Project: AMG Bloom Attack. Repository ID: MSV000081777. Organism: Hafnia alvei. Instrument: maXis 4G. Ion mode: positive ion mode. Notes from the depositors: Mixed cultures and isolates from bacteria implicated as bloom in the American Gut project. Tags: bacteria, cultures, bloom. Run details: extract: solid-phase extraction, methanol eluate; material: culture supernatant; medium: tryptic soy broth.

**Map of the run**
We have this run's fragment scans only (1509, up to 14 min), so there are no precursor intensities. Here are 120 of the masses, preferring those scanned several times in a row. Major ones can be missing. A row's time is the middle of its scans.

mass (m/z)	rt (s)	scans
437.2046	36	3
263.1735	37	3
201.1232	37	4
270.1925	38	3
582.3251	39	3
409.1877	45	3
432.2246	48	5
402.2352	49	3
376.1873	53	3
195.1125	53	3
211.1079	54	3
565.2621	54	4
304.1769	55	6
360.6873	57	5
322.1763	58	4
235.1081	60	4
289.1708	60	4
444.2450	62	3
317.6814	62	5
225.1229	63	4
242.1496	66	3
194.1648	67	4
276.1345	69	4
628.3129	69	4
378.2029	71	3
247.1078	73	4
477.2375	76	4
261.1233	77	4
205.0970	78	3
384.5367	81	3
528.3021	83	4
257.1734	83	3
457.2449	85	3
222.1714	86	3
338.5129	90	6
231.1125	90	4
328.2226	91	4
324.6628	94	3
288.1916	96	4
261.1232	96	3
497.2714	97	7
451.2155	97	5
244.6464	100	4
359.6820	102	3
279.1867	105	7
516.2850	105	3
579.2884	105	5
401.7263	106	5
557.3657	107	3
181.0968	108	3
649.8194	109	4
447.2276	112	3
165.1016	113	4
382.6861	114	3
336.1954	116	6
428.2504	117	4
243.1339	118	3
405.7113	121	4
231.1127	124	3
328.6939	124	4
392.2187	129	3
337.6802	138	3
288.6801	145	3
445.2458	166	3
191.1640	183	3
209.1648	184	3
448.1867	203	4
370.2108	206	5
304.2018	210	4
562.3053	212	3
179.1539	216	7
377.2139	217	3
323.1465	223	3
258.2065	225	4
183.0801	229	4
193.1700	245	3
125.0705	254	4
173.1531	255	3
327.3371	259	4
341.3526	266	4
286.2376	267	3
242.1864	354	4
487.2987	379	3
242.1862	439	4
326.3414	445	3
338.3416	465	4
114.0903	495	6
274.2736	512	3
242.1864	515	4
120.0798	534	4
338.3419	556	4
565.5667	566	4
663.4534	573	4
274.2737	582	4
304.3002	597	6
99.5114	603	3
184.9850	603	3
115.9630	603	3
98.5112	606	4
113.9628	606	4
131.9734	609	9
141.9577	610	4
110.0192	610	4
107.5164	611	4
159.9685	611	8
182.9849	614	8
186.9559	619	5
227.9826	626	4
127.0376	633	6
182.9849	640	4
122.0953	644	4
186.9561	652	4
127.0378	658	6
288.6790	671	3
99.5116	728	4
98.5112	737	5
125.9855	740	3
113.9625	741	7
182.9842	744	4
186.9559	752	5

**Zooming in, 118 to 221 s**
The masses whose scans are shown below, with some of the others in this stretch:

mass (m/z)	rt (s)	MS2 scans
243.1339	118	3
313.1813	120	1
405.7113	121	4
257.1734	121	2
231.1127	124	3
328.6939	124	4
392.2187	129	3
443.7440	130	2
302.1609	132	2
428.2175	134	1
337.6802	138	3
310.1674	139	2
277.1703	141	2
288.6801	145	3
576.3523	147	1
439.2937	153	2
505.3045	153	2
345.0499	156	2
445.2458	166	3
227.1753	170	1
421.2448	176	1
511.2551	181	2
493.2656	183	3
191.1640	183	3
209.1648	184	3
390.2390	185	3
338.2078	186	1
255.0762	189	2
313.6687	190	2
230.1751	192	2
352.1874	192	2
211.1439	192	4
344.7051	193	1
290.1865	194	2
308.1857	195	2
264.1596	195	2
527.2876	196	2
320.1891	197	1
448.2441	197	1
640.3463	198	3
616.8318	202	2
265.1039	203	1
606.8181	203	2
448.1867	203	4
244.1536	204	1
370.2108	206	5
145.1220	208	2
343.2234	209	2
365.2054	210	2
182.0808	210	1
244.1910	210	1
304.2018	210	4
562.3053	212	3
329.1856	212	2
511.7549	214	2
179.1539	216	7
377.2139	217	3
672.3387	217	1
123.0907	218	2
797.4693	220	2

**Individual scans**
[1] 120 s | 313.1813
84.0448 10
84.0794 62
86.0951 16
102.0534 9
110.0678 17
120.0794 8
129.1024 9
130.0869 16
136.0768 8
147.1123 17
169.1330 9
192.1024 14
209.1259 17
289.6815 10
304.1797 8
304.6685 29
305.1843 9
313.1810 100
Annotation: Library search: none. No confident formula. By mass alone: 102.0534 C4H8NO2+, 86.0951 C5H12N+, 84.0794 C5H10N+, 84.0448 C4H6NO+. Possible markers: 86.0951 (leucine or isoleucine immonium), 84.0794 (lysine or pipecolate immonium), 84.0448 (glutamate or glutamine fragment).

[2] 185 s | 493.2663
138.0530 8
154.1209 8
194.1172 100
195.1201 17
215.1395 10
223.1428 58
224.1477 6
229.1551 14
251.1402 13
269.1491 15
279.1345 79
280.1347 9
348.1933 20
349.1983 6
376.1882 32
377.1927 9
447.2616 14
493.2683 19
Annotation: C24H37N4O7+; most likely C24H36N4O7 as [M+H]+. No structure assigned. Estimated probability 0.87.
Peak formulas, by exact mass:
m/z 154.1209 C9H16NO+
m/z 194.1172 C11H16NO2+
m/z 215.1395 C10H19N2O3+
m/z 223.1428 C12H19N2O2+
m/z 269.1491 C13H21N2O4+
m/z 279.1345 C14H19N2O4+
m/z 280.1347 C11H22NO7+
m/z 447.2616 C23H35N4O5+ loss of CH2O2
m/z 493.2683 C24H37N4O7+ (precursor)

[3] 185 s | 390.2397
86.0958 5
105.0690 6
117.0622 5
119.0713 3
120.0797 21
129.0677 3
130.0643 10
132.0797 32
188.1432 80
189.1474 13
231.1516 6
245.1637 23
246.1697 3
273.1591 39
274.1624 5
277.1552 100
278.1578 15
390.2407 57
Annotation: Tentative composition C21H32N3O4+. Estimated probability 0.78.
Peak formulas, by exact mass:
m/z 86.0958 C5H12N+
m/z 105.0690 C8H9+
m/z 120.0797 C8H10N+
m/z 130.0643 C9H8N+
m/z 132.0797 C9H10N+
m/z 188.1432 C13H18N+
m/z 245.1637 C15H21N2O+ loss of C6H11NO3
m/z 273.1591 C16H21N2O2+ loss of C5H11NO2
m/z 390.2407 C21H32N3O4+ (precursor)

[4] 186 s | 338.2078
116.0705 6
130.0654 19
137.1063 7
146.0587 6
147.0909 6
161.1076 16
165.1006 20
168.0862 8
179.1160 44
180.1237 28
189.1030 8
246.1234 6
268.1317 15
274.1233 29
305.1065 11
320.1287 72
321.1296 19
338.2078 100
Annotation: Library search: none. No confident formula. By mass alone: 116.0705 C5H10NO2+.

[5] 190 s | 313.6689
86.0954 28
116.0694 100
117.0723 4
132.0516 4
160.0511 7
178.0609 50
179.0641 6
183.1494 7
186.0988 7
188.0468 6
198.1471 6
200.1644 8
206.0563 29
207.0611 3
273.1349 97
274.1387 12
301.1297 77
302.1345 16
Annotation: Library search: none. No confident formula. By mass alone: 86.0954 C5H12N+. Possible markers: 86.0954 (leucine or isoleucine immonium).

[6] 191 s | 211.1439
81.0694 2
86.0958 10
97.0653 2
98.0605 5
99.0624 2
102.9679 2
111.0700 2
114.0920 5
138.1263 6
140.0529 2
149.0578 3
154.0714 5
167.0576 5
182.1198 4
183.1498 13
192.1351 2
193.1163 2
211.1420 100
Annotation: [M+H]+ of C11H18N2O2; a weak lead is Cyclo(proline-leucine), CC(C)CC1NC(=O)C2CCCN2C1=O or something close to it. Estimated probability 0.57. Class: Carboxylic acids and derivatives.
Peak formulas, by exact mass:
m/z 81.0694 C6H9+ loss of C5H10N2O2
m/z 86.0958 C5H12N+ loss of C6H7NO2
m/z 97.0653 C6H9O+ loss of C5H10N2O
m/z 98.0605 C5H8NO+ loss of C6H11NO
m/z 114.0920 C6H12NO+ loss of C5H7NO
m/z 138.1263 C9H16N+ loss of C2H3NO2
m/z 183.1498 C10H19N2O+ loss of CO
m/z 211.1420 C11H19N2O2+ (precursor)

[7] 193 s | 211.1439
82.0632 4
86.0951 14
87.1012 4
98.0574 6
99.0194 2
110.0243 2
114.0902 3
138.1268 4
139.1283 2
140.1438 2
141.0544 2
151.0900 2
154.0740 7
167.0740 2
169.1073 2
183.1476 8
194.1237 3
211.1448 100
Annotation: [M+H]+ of C11H18N2O2; a weak lead is Cyclo(proline-leucine), CC(C)CC1NC(=O)C2CCCN2C1=O or something close to it. Estimated probability 0.61. Class: Carboxylic acids and derivatives.
Peak formulas, by exact mass:
m/z 82.0632 C5H8N+ loss of C6H11NO2
m/z 86.0951 C5H12N+ loss of C6H7NO2
m/z 99.0194 C3H3N2O2+ loss of C8H16
m/z 110.0243 C5H4NO2+ loss of C6H15N
m/z 114.0902 C6H12NO+ loss of C5H7NO
m/z 138.1268 C9H16N+ loss of C2H3NO2
m/z 140.1438 C9H18N+ loss of C2HNO2
m/z 183.1476 C10H19N2O+ loss of CO
m/z 211.1448 C11H19N2O2+ (precursor)

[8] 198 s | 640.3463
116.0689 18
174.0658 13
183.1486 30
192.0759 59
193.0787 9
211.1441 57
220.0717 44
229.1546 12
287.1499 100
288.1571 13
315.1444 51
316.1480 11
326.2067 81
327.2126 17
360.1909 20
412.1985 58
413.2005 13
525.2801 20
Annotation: C32H46N7O7+; most likely C32H45N7O7 as [M+H]+. No structure assigned. Estimated probability 0.80. Class: Carboxylic acids and derivatives.
Peak formulas, by exact mass:
m/z 174.0658 C9H8N3O+
m/z 183.1486 C10H19N2O+
m/z 192.0759 C9H10N3O2+
m/z 211.1441 C11H19N2O2+
m/z 220.0717 C10H10N3O3+
m/z 229.1546 C11H21N2O3+
m/z 412.1985 C21H26N5O4+

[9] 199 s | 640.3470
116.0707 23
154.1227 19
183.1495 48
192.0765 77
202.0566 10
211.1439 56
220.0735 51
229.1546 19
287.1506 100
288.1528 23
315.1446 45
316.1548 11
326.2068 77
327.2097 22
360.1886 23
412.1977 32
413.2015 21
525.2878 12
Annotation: C32H46N7O7+; most likely C32H45N7O7 as [M+H]+. No structure assigned. Estimated probability 0.79. Class: Carboxylic acids and derivatives.
Peak formulas, by exact mass:
m/z 116.0707 C5H10NO2+
m/z 154.1227 C9H16NO+
m/z 183.1495 C10H19N2O+
m/z 192.0765 C9H10N3O2+
m/z 202.0566 C5H8N5O4+
m/z 211.1439 C11H19N2O2+
m/z 220.0735 C15H10NO+
m/z 229.1546 C11H21N2O3+
m/z 412.1977 C21H26N5O4+

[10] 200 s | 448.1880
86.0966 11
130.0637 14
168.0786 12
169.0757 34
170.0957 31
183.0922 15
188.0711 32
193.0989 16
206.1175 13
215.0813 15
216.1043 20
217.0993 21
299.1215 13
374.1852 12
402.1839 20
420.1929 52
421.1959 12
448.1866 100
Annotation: C25H26N3O5+; most likely C25H25N3O5 as [M+H]+. No structure assigned. Estimated probability 0.78.
Candidates for C25H25N3O5 [M+H]+, with the chance of each:
O=C1OC(Cc2ccccc2)C(=O)N2CC(O)CC2C(=O)NC1Cc1c[nH]c2ccccc12 (in silico) 0.10
none of these 0.90
Peak formulas, by exact mass:
m/z 86.0966 C5H12N+
m/z 130.0637 C9H8N+
m/z 168.0786 C12H10N+
m/z 169.0757 C11H9N2+
m/z 170.0957 C12H12N+
m/z 183.0922 C12H11N2+
m/z 188.0711 C11H10NO2+
m/z 193.0989 C15H13+
m/z 206.1175 C12H16NO2+
m/z 215.0813 C12H11N2O2+
m/z 217.0993 C17H13+
m/z 374.1852 C23H24N3O2+ loss of C2H2O3
m/z 420.1929 C24H26N3O4+ loss of CO
m/z 448.1866 C25H26N3O5+ (precursor)

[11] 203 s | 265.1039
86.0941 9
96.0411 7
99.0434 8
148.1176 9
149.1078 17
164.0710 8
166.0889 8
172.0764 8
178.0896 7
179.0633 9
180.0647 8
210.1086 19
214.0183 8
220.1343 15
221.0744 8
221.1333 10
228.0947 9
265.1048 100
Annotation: Tentative composition C12H18NaO5+. Another ion of the same compound would help confirm this.

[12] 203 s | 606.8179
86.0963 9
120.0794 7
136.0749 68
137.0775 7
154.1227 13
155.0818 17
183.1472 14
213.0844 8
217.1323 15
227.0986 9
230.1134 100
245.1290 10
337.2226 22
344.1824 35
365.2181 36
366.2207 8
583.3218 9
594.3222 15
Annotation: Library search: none. No confident formula. By mass alone: 86.0963 C5H12N+.

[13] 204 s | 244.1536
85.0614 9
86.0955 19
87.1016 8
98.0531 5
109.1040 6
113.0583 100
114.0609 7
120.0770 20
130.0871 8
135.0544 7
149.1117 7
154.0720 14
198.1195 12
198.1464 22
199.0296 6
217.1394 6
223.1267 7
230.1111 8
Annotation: Tentative composition C12H22NO4+. Estimated probability 0.82.
Peak formulas, by exact mass:
m/z 86.0955 C5H12N+ loss of C7H10O4
m/z 113.0583 C6H9O2+ loss of C6H13NO2
m/z 130.0871 C6H12NO2+ loss of C6H10O2
m/z 198.1464 C11H20NO2+ loss of CH2O2

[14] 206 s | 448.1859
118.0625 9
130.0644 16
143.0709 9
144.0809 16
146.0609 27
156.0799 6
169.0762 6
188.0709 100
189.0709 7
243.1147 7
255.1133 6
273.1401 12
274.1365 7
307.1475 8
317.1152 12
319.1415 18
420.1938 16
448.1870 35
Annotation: Tentative composition C25H26N3O5+. This scan alone may not settle the call. Estimated probability 0.81.
Peak formulas, by exact mass:
m/z 130.0644 C9H8N+
m/z 143.0709 C7H11O3+
m/z 144.0809 C10H10N+
m/z 146.0609 C9H8NO+
m/z 156.0799 C11H10N+
m/z 169.0762 C11H9N2+
m/z 188.0709 C11H10NO2+
m/z 243.1147 C19H15+
m/z 307.1475 C24H19+ loss of CH7N3O5
m/z 317.1152 C21H17O3+ loss of C4H9N3O2
m/z 319.1415 C20H19N2O2+ loss of C5H7NO3
m/z 420.1938 C24H26N3O4+ loss of CO
m/z 448.1870 C25H26N3O5+ (precursor)

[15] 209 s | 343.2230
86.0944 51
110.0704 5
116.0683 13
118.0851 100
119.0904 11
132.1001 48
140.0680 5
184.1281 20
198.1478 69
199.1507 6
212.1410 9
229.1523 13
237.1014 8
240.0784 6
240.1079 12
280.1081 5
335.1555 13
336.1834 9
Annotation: Tentative composition C17H31N2O5+. Estimated probability 0.60. Class: Carboxylic acids and derivatives.
Peak formulas, by exact mass:
m/z 86.0944 C5H12N+
m/z 116.0683 C5H10NO2+
m/z 118.0851 C5H12NO2+
m/z 132.1001 C6H14NO2+
m/z 198.1478 C11H20NO2+ loss of C6H11NO3
m/z 212.1410 C15H18N+
m/z 229.1523 C11H21N2O3+ loss of C6H10O2

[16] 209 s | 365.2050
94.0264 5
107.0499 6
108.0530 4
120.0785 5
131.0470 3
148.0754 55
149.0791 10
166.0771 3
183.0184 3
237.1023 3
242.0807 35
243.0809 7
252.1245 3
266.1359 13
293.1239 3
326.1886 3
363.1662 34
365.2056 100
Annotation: Tentative composition C17H30N2NaO5+. Another ion of the same compound would help confirm this.

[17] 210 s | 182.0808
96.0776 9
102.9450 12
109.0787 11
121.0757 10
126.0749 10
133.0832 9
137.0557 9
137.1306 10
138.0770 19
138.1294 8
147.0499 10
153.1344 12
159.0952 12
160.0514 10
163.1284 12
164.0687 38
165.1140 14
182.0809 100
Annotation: Tentative composition C9H12NO3+.

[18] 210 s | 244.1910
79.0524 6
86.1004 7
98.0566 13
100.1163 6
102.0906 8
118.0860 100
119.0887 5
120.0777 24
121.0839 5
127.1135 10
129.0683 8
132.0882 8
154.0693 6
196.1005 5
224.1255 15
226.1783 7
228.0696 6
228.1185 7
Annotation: C13H26NO3+; most likely C13H25NO3 as [M+H]+. No structure assigned. Estimated probability 0.82. Class: Carboxylic acids and derivatives.
Candidates for C13H25NO3 [M+H]+, with the chance of each:
Val-C8:0, CCCCCCCC(=O)NC(C(=O)O)C(C)C 0.16
none of these 0.84
Peak formulas, by exact mass:
m/z 79.0524 C6H7+
m/z 102.0906 C5H12NO+ loss of C8H14O2
m/z 118.0860 C5H12NO2+ loss of C8H14O
m/z 129.0683 C10H9+
m/z 226.1783 C13H24NO2+ loss of H2O

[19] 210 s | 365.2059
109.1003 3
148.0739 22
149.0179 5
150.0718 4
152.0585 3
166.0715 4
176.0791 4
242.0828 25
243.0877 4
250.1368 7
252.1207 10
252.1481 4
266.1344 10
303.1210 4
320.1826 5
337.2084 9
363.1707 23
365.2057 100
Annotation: C17H30N2NaO5+; most likely C17H30N2O5 as [M+Na]+. No structure assigned. Another ion of the same compound would help confirm this. Estimated probability 0.79.
Peak formulas, by exact mass:
m/z 109.1003 C8H13+
m/z 149.0179 C3H5N2O5+
m/z 166.0715 C5H12NO5+ loss of C12H18NNa
m/z 266.1344 C12H21NNaO4+ loss of C5H9NO
m/z 320.1826 C16H27NNaO4+ loss of CH3NO
m/z 337.2084 C16H30N2NaO4+ loss of CO
m/z 365.2057 C17H30N2NaO5+ (precursor)

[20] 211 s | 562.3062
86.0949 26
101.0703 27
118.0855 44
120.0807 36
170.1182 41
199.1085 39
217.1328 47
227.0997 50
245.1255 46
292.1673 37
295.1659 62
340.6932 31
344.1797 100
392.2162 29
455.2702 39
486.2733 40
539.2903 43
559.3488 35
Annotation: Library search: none. No confident formula. By mass alone: 170.1182 C9H16NO2+, 120.0807 C8H10N+, 118.0855 C5H12NO2+, 101.0703 C4H9N2O+, 86.0949 C5H12N+. Possible markers: 120.0807 (phenylalanine immonium), 86.0949 (leucine or isoleucine immonium).

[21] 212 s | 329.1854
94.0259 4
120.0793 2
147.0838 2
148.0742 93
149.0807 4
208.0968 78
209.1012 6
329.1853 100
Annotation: Tentative composition C19H25N2O3+. Estimated probability 0.67.
Peak formulas, by exact mass:
m/z 148.0742 C9H10NO+ loss of C10H15NO2
m/z 208.0968 C11H14NO3+ loss of C8H11N
m/z 329.1853 C19H25N2O3+ (precursor)

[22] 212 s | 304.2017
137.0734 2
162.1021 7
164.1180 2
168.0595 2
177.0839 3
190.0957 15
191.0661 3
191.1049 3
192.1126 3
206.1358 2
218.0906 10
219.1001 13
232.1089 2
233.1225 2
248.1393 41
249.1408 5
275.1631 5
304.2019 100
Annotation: C17H26N3O2+; most likely C17H25N3O2 as [M+H]+. No structure assigned. Estimated probability 0.83.
Peak formulas, by exact mass:
m/z 162.1021 C9H12N3+ loss of C8H14O2
m/z 164.1180 C9H14N3+ loss of C8H12O2
m/z 190.0957 C10H12N3O+ loss of C7H14O
m/z 191.1049 C12H15O2+ loss of C5H11N3
m/z 192.1126 C10H14N3O+ loss of C7H12O
m/z 218.0906 C11H12N3O2+ loss of C6H14
m/z 232.1089 C12H14N3O2+ loss of C5H12
m/z 248.1393 C13H18N3O2+ loss of C4H8
m/z 304.2019 C17H26N3O2+ (precursor)

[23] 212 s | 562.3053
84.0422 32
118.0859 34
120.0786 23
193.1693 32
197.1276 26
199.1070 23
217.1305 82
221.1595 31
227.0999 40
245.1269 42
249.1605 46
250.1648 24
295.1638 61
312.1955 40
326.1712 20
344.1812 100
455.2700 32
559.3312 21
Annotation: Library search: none. No confident formula. By mass alone: 118.0859 C5H12NO2+.

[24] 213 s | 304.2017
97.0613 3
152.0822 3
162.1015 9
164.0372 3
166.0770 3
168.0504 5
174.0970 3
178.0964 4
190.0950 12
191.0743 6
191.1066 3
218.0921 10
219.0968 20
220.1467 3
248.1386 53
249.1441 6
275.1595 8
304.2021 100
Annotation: C17H26N3O2+; most likely C17H25N3O2 as [M+H]+. No structure assigned. This scan alone may not settle the call. Estimated probability 0.71.
Peak formulas, by exact mass:
m/z 162.1015 C9H12N3+ loss of C8H14O2
m/z 178.0964 C9H12N3O+ loss of C8H14O
m/z 190.0950 C10H12N3O+ loss of C7H14O
m/z 191.1066 C12H15O2+ loss of C5H11N3
m/z 218.0921 C11H12N3O2+ loss of C6H14
m/z 248.1386 C13H18N3O2+ loss of C4H8
m/z 304.2021 C17H26N3O2+ (precursor)

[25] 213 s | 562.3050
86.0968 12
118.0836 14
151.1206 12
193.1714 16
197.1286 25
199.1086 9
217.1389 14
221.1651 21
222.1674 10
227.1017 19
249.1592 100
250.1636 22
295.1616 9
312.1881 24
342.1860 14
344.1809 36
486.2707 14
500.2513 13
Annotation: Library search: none. No confident formula. By mass alone: 86.0968 C5H12N+.

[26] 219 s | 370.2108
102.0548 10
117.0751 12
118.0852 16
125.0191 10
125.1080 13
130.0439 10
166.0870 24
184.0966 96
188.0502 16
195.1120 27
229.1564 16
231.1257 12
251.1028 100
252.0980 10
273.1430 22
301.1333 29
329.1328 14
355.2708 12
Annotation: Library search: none. No confident formula. By mass alone: 125.1080 C7H13N2+, 118.0852 C5H12NO2+, 102.0548 C4H8NO2+.

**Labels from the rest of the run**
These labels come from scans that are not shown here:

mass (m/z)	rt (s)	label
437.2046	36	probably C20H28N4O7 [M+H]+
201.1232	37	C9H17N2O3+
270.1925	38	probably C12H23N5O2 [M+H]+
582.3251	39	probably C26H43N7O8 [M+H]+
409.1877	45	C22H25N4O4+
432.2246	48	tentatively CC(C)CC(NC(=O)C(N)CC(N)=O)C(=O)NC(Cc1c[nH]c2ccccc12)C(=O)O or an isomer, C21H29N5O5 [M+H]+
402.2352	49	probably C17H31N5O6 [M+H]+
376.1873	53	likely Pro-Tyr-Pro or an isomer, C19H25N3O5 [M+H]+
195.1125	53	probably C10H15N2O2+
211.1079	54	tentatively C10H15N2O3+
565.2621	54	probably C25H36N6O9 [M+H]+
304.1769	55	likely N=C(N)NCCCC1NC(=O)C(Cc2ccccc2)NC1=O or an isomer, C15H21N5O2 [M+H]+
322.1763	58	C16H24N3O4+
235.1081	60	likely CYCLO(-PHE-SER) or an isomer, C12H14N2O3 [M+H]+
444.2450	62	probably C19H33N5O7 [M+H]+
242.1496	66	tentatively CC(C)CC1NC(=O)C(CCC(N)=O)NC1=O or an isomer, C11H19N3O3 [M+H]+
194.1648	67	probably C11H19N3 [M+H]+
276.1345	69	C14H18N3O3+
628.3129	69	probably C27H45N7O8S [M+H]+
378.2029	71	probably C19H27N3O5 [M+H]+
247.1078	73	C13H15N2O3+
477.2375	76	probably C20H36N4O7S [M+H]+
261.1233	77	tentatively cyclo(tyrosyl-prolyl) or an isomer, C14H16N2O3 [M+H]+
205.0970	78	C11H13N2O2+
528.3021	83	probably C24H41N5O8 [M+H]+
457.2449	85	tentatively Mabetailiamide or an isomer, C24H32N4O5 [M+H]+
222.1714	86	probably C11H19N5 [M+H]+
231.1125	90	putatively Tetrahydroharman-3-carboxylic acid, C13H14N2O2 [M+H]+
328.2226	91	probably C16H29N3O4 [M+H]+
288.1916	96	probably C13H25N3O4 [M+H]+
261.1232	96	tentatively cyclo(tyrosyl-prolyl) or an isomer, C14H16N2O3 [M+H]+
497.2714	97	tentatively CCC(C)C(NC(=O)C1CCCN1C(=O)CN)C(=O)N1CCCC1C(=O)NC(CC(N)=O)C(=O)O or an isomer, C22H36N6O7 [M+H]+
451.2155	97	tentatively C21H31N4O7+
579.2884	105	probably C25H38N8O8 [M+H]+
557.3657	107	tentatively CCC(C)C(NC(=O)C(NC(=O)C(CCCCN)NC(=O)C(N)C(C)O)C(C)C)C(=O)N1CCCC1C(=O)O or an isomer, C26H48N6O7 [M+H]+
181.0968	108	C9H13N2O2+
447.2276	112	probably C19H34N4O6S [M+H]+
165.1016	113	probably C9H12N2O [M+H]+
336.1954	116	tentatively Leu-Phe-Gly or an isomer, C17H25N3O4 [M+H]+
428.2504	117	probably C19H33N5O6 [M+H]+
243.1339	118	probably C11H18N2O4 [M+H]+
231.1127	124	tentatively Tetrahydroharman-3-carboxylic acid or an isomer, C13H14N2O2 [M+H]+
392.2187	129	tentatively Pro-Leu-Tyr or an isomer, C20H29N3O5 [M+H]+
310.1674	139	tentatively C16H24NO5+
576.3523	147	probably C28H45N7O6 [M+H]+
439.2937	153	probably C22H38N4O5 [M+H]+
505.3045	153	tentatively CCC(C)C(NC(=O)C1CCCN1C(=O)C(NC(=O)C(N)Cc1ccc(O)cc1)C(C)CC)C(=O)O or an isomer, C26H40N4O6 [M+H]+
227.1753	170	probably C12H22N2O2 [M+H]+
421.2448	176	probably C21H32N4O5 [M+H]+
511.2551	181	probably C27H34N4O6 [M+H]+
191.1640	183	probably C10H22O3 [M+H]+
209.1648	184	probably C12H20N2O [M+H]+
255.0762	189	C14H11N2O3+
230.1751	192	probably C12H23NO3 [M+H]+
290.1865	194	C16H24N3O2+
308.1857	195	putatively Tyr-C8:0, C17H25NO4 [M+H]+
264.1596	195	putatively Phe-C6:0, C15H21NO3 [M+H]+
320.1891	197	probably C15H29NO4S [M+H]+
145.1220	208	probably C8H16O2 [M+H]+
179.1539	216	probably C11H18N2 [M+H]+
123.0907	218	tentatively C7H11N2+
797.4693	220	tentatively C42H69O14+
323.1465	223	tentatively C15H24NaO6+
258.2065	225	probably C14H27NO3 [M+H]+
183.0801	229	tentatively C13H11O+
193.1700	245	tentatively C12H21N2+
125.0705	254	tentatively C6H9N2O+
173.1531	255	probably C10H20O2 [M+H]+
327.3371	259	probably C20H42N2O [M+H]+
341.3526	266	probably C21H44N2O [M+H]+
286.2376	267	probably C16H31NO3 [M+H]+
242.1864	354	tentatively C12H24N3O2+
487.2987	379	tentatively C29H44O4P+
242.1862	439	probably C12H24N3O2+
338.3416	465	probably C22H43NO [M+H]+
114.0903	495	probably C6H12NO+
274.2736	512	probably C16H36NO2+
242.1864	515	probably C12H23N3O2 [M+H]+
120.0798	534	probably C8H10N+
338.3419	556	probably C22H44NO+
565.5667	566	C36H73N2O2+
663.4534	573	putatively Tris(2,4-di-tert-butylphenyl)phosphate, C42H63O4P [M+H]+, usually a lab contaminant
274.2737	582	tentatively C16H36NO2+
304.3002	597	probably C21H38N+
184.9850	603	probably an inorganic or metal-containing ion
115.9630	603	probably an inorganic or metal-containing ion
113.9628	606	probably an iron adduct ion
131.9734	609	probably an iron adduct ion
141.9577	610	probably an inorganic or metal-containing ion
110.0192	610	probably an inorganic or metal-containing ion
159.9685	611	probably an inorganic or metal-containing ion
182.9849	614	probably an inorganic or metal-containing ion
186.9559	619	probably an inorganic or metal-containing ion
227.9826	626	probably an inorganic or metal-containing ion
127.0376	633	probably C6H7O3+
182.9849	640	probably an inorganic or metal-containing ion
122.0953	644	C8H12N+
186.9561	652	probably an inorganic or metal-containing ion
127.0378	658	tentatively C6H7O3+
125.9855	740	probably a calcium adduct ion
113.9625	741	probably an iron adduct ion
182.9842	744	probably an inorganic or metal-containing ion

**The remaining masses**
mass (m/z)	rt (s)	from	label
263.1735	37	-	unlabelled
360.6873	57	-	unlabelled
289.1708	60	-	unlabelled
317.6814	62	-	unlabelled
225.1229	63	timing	probably [M+H-NH3]+ of the molecule that gives 242.1496 (tentatively CC(C)CC1NC(=O)C(CCC(N)=O)NC1=O or an isomer)
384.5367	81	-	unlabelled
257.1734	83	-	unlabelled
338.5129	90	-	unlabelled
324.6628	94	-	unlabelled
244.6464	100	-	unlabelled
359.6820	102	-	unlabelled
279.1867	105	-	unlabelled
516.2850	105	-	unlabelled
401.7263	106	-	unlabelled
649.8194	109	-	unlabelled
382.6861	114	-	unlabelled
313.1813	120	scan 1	unlabelled
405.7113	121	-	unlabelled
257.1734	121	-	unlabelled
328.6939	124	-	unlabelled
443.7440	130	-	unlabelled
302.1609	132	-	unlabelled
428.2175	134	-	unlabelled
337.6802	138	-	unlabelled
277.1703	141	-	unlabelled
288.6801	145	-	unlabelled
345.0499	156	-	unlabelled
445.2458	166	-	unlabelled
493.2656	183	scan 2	probably C24H36N4O7 [M+H]+
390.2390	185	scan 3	tentatively C21H32N3O4+
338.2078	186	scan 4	unlabelled
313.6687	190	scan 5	unlabelled
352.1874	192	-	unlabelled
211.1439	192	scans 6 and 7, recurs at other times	tentatively Cyclo(proline-leucine) or an isomer, C11H18N2O2 [M+H]+ (perhaps background, or a peak's tail)
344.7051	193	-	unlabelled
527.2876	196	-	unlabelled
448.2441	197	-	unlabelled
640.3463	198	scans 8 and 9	probably C32H45N7O7 [M+H]+
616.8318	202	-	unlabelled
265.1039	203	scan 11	tentatively C12H18NaO5+
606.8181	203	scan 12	unlabelled
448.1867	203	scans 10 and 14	probably C25H25N3O5 [M+H]+
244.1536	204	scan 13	tentatively C12H22NO4+
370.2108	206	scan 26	unlabelled
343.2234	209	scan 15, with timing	probably [M+H]+ of the molecule that gives 365.2054 (C17H30N2O5)
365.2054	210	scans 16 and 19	probably C17H30N2O5 [M+Na]+
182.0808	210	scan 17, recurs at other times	tentatively C9H12NO3+ (perhaps background, or a peak's tail)
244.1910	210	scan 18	probably C13H25NO3 [M+H]+
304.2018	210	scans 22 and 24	probably C17H25N3O2 [M+H]+
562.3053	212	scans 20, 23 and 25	unlabelled
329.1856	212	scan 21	tentatively C19H25N2O3+
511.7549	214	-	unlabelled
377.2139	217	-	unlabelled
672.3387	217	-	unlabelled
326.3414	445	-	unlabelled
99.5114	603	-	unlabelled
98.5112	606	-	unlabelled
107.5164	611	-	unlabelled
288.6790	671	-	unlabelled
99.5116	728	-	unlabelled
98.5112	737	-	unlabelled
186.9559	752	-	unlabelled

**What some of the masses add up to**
- At 66 s, 2 masses probably come from one molecule, tentatively CC(C)CC1NC(=O)C(CCC(N)=O)NC1=O or an isomer (C11H19N3O3): 242.1496 [M+H]+ and 225.1229 [M+H-NH3]+.
- At 210 s, 2 masses probably come from one molecule, C17H30N2O5: 365.2054 [M+Na]+ and 343.2234 [M+H]+.